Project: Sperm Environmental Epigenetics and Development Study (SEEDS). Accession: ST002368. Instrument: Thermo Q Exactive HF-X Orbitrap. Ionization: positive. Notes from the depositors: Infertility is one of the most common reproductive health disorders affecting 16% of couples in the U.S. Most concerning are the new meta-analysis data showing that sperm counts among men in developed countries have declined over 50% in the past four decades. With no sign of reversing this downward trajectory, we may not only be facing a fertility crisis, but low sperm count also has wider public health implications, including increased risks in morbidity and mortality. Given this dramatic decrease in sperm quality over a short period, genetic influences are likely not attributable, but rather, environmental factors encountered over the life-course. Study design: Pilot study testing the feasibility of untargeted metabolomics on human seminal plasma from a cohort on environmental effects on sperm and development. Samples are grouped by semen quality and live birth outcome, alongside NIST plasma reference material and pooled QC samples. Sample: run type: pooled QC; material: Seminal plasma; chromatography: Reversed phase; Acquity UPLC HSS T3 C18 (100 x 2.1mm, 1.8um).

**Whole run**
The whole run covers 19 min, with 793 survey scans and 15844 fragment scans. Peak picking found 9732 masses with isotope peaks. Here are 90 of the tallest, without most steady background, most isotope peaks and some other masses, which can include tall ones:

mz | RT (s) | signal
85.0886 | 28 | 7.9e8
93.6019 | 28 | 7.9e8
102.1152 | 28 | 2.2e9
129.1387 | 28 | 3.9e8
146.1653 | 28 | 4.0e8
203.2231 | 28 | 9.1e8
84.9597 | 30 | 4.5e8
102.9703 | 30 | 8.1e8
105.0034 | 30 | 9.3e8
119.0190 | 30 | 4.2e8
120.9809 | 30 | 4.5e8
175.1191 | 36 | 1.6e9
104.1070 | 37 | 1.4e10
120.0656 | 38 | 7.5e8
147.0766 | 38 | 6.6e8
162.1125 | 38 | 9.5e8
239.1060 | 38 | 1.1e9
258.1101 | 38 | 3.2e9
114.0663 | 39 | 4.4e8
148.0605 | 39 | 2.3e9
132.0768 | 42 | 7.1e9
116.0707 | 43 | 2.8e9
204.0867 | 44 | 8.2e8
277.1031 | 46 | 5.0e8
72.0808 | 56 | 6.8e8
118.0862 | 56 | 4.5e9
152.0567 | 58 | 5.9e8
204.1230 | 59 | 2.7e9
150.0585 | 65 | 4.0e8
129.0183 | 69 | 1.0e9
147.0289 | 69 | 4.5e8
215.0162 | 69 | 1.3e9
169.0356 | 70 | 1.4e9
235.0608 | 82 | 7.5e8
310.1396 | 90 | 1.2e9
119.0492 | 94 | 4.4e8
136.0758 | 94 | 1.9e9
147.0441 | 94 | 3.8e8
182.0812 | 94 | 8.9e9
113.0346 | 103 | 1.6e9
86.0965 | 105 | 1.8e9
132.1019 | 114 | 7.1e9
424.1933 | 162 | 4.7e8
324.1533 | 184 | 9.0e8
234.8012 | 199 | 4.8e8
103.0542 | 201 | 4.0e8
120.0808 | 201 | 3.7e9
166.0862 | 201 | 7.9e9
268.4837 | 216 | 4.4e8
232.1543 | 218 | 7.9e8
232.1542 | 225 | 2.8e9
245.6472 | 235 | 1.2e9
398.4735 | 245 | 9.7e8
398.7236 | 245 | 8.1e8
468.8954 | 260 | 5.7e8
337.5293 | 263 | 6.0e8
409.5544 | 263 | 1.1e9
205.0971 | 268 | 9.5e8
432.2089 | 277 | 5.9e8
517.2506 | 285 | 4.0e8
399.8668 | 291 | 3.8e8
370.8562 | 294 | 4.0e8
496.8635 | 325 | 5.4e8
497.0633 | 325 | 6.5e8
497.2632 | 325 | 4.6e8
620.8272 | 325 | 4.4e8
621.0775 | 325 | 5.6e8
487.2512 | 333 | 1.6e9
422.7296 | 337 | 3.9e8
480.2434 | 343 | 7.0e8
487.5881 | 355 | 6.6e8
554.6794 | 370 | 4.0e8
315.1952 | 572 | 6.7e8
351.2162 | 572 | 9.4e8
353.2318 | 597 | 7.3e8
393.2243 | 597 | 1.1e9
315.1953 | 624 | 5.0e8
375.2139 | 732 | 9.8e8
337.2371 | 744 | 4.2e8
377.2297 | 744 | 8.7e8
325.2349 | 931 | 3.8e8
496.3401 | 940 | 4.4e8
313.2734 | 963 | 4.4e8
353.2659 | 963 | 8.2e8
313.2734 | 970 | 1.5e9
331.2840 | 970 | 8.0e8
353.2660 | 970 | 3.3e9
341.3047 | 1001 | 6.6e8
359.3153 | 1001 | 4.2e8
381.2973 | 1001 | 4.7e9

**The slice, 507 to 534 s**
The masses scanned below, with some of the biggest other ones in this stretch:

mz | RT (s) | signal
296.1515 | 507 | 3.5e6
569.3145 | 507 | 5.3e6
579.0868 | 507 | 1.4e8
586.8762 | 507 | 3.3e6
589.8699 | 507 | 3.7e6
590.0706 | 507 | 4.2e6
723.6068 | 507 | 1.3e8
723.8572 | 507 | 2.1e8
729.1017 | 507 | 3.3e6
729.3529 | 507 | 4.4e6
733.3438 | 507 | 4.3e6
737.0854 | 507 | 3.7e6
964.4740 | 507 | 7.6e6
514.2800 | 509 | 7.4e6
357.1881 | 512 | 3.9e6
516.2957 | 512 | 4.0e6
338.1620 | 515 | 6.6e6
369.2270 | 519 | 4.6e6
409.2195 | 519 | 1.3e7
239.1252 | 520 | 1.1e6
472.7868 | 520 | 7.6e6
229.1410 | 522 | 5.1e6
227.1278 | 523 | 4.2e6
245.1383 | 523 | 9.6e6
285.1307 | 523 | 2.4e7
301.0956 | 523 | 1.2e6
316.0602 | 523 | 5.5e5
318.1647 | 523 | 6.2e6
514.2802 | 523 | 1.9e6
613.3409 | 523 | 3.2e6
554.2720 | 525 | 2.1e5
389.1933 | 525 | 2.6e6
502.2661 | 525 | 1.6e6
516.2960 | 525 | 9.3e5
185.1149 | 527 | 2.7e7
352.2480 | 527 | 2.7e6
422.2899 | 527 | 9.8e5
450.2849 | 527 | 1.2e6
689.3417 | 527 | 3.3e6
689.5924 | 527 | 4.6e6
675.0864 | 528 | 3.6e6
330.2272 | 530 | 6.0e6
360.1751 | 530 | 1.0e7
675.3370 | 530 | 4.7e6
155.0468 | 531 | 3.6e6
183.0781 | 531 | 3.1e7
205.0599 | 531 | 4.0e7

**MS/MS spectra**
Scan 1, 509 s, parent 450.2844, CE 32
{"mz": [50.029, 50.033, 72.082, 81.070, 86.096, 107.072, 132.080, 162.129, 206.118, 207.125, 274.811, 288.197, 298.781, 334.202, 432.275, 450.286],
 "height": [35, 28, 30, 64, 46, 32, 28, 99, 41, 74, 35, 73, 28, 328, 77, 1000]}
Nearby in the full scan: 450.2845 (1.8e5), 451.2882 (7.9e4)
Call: Best ion formula, uncertain: C25H40NO6+.

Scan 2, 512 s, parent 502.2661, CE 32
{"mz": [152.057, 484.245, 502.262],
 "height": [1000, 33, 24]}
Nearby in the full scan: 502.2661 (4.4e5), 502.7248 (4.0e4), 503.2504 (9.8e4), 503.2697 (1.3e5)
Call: Best ion formula, uncertain: C25H36N5O6+.
Chance of each structure for C25H35N5O6 [M+H]+: O=C(CCCC=CCC1C(=O)CC(O)C1C=CC(O)CCCCCO)Nc1nc2[nH]cnc2c(=O)[nH]1 (in silico): 0.12; not listed: 0.88

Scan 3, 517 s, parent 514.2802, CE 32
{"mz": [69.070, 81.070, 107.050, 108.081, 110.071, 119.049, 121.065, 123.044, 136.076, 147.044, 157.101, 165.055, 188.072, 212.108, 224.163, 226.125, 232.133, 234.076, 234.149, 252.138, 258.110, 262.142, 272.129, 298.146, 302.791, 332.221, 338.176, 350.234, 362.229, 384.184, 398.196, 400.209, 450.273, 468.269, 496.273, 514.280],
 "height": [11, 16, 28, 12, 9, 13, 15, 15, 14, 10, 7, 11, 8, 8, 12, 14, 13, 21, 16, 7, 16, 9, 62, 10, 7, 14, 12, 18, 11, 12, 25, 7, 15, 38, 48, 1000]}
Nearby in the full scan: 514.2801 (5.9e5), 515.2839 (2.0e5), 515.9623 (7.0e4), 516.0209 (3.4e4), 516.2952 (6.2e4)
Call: Ion formula C29H40NO7+; adduct and structure open.

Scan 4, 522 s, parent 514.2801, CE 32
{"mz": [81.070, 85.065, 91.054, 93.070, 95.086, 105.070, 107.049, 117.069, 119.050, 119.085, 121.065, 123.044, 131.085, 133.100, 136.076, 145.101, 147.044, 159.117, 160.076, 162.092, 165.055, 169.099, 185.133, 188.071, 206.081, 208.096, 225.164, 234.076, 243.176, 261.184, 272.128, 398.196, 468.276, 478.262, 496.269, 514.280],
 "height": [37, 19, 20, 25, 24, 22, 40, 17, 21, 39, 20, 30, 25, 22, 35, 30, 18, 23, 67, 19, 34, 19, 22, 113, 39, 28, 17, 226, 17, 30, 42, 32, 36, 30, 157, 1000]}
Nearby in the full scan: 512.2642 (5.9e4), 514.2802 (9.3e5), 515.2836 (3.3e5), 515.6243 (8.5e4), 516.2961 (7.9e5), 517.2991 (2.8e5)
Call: Best ion formula, uncertain: C29H40NO7+.

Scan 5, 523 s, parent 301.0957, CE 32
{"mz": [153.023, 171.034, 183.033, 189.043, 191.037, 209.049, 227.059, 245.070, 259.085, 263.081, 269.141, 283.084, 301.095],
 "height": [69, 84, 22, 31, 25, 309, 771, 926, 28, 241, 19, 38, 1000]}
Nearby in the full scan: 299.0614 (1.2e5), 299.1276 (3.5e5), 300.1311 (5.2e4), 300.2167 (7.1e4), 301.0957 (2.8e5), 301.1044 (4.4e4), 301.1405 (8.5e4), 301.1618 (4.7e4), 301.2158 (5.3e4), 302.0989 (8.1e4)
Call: Likely metal adduct ion.

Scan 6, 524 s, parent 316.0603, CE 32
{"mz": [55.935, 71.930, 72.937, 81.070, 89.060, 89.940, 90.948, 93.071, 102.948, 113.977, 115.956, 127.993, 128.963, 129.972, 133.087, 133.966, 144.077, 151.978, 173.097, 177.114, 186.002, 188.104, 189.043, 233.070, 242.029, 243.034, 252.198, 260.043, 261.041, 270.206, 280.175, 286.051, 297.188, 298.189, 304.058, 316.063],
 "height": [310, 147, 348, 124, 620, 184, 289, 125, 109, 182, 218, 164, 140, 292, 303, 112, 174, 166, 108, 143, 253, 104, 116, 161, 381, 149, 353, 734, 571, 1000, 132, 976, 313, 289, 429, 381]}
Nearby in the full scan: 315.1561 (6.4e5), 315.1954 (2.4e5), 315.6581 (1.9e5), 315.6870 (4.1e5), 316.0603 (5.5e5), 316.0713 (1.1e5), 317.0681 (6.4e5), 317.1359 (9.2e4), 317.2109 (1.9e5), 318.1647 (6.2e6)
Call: Reads as iron adduct ion (FeC13H19NO3Na+). The spectrum may be mixed.

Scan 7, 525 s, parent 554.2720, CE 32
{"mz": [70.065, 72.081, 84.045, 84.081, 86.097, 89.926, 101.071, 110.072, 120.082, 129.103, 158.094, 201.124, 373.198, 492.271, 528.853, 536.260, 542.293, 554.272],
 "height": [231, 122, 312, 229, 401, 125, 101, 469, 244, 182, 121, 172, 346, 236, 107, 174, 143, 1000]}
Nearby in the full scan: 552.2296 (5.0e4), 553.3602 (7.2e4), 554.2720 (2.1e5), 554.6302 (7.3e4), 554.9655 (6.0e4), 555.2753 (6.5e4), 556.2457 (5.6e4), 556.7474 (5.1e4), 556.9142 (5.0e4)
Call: Best ion formula, uncertain: C29H41NNaO8+. This ion alone may not settle the call.

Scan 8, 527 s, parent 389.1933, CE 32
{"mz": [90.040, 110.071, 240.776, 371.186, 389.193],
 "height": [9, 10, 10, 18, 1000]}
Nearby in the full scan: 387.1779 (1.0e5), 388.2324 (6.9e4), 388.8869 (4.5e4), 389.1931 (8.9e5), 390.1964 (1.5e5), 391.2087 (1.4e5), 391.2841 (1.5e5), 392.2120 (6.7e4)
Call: Best ion formula, uncertain: C20H30NaO6+. A better scan would help confirm this.

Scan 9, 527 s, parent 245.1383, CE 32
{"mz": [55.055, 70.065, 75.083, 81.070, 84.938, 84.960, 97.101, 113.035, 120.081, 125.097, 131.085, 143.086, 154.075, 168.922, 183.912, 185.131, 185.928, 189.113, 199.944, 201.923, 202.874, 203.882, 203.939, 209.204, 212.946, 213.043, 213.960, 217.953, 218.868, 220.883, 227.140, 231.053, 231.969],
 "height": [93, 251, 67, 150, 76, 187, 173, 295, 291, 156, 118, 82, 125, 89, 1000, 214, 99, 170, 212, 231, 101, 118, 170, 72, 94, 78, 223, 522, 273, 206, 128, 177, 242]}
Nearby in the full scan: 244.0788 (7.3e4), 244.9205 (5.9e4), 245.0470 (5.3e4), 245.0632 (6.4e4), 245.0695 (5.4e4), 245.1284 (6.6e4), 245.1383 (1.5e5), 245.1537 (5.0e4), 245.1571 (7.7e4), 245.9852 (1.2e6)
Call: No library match. No confident formula. By mass alone: 120.081 C8H10N+, 97.101 C7H13+, 81.070 C6H9+, 70.065 C4H8N+. The spectrum may be mixed.

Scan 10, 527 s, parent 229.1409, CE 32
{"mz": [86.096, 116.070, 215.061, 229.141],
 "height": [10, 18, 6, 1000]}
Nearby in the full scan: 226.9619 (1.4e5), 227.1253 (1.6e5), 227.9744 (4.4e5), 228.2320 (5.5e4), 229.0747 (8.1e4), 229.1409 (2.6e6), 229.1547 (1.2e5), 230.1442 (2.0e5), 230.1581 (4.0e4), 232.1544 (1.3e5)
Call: Likely inorganic or metal-containing ion. A better scan would help confirm this.

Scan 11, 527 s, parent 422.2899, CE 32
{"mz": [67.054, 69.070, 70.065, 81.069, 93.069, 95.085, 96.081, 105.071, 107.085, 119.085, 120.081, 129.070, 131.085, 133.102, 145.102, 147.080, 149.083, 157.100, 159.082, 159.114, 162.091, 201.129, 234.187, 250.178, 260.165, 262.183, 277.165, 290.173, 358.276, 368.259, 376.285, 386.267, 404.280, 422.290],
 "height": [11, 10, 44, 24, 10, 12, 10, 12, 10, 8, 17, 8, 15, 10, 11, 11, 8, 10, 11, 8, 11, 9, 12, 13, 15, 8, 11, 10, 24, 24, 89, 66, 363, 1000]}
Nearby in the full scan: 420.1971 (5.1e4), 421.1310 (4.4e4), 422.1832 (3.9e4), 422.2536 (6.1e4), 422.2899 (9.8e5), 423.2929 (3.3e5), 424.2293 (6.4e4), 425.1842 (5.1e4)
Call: Ion formula C24H40NO5+; adduct and structure open.

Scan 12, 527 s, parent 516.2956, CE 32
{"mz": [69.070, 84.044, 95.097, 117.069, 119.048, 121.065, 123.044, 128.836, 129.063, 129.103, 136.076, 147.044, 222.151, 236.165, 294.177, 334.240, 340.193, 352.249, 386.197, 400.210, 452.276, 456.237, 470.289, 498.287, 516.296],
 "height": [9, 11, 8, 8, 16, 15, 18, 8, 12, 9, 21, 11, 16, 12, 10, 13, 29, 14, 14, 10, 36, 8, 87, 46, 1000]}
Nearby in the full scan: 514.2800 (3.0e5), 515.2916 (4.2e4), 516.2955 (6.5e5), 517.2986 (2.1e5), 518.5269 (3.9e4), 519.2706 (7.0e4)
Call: C29H42NO7+; most likely C29H41NO7 as [M+H]+. No structure assigned.

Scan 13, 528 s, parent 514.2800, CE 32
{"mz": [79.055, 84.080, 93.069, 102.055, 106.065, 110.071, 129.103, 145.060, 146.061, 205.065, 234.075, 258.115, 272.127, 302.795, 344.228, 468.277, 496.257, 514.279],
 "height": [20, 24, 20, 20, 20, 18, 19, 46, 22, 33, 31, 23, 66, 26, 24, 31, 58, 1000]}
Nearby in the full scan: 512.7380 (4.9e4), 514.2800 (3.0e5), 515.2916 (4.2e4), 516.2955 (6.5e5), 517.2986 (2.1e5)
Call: Best ion formula, uncertain: C29H40NO7+. A better scan would help confirm this.

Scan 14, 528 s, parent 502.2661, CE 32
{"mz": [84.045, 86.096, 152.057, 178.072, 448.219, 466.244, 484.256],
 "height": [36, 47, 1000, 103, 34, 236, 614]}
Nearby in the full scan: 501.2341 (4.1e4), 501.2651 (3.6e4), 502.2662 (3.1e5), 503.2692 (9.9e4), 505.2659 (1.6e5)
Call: Assigned product ions: 484.256 C25H34N5O5+, 466.244 C25H32N5O4+, 152.057 C5H6N5O+, 86.096 C5H12N+. C25H36N5O6+; most likely C25H35N5O6 as [M+H]+. No structure assigned.
Chance of each structure for C25H35N5O6 [M+H]+: O=C(CCCC=CCC1C(=O)CC(O)C1C=CC(O)CCCCCO)Nc1nc2[nH]cnc2c(=O)[nH]1 (in silico): 0.16; not listed: 0.84

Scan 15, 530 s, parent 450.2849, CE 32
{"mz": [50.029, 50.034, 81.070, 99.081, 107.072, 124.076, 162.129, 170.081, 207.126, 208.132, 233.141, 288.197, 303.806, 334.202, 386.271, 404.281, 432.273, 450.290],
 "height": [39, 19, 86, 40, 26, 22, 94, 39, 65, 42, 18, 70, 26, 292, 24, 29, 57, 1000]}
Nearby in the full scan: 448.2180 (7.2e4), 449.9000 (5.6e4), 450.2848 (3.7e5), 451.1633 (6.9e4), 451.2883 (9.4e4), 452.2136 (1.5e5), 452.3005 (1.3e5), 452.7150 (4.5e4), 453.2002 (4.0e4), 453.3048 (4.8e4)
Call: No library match. No confident formula. By mass alone: 124.076 C7H10NO+, 99.081 C6H11O+, 81.070 C6H9+.

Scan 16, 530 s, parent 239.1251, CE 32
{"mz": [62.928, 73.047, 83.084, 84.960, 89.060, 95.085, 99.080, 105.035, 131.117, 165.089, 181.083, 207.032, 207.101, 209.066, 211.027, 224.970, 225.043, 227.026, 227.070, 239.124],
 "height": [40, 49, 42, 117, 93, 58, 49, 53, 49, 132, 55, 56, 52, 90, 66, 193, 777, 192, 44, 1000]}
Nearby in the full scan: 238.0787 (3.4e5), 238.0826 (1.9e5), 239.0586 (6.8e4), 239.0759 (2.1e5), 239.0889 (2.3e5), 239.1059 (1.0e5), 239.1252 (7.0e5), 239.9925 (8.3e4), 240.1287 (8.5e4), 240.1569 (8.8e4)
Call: Likely siloxane background ion.

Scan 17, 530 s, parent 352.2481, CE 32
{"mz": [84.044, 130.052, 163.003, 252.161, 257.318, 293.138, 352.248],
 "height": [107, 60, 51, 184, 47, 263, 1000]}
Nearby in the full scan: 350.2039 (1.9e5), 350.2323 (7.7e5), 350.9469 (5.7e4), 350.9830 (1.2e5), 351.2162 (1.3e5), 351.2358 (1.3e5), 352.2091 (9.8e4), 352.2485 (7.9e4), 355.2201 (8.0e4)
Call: Ion formula C20H34NO4+; adduct and structure open. A better scan would help confirm this. The spectrum may be mixed.

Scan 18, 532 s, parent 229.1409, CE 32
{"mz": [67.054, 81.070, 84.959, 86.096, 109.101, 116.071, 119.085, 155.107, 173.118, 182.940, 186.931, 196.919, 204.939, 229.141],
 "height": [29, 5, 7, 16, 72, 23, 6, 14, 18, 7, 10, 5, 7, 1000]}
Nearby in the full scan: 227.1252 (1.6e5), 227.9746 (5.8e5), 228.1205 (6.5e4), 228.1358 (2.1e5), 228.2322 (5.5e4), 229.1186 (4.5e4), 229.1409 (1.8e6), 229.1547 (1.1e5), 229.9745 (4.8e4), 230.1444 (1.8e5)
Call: Likely inorganic or metal-containing ion. A better scan would help confirm this.

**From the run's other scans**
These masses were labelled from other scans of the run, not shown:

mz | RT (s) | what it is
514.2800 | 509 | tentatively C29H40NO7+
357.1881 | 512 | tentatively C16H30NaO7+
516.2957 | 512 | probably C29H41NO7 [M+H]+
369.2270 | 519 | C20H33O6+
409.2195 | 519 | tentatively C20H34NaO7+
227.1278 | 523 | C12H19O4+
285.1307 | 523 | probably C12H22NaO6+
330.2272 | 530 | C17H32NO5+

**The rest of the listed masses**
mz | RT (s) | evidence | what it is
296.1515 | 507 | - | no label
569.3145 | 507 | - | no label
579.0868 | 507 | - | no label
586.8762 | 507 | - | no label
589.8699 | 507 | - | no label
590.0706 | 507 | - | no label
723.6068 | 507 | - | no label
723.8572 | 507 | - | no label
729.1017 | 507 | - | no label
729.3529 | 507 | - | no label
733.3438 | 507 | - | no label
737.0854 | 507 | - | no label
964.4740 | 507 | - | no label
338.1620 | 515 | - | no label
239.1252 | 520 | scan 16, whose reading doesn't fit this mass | no label
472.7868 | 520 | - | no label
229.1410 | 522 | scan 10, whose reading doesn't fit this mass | no label
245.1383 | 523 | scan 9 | no label
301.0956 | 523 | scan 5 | probably a metal adduct ion
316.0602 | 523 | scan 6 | probably an iron adduct ion
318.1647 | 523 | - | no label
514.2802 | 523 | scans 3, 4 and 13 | C29H40NO7+
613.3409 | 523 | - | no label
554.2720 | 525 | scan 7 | tentatively C29H41NNaO8+
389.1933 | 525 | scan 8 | tentatively C20H30NaO6+
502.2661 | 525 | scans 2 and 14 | probably C25H35N5O6 [M+H]+
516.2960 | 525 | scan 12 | probably C29H41NO7 [M+H]+
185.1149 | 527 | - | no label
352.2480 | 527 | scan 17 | probably C20H34NO4+ (the spectrum may be mixed)
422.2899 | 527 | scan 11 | C24H40NO5+
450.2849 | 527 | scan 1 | tentatively C25H40NO6+
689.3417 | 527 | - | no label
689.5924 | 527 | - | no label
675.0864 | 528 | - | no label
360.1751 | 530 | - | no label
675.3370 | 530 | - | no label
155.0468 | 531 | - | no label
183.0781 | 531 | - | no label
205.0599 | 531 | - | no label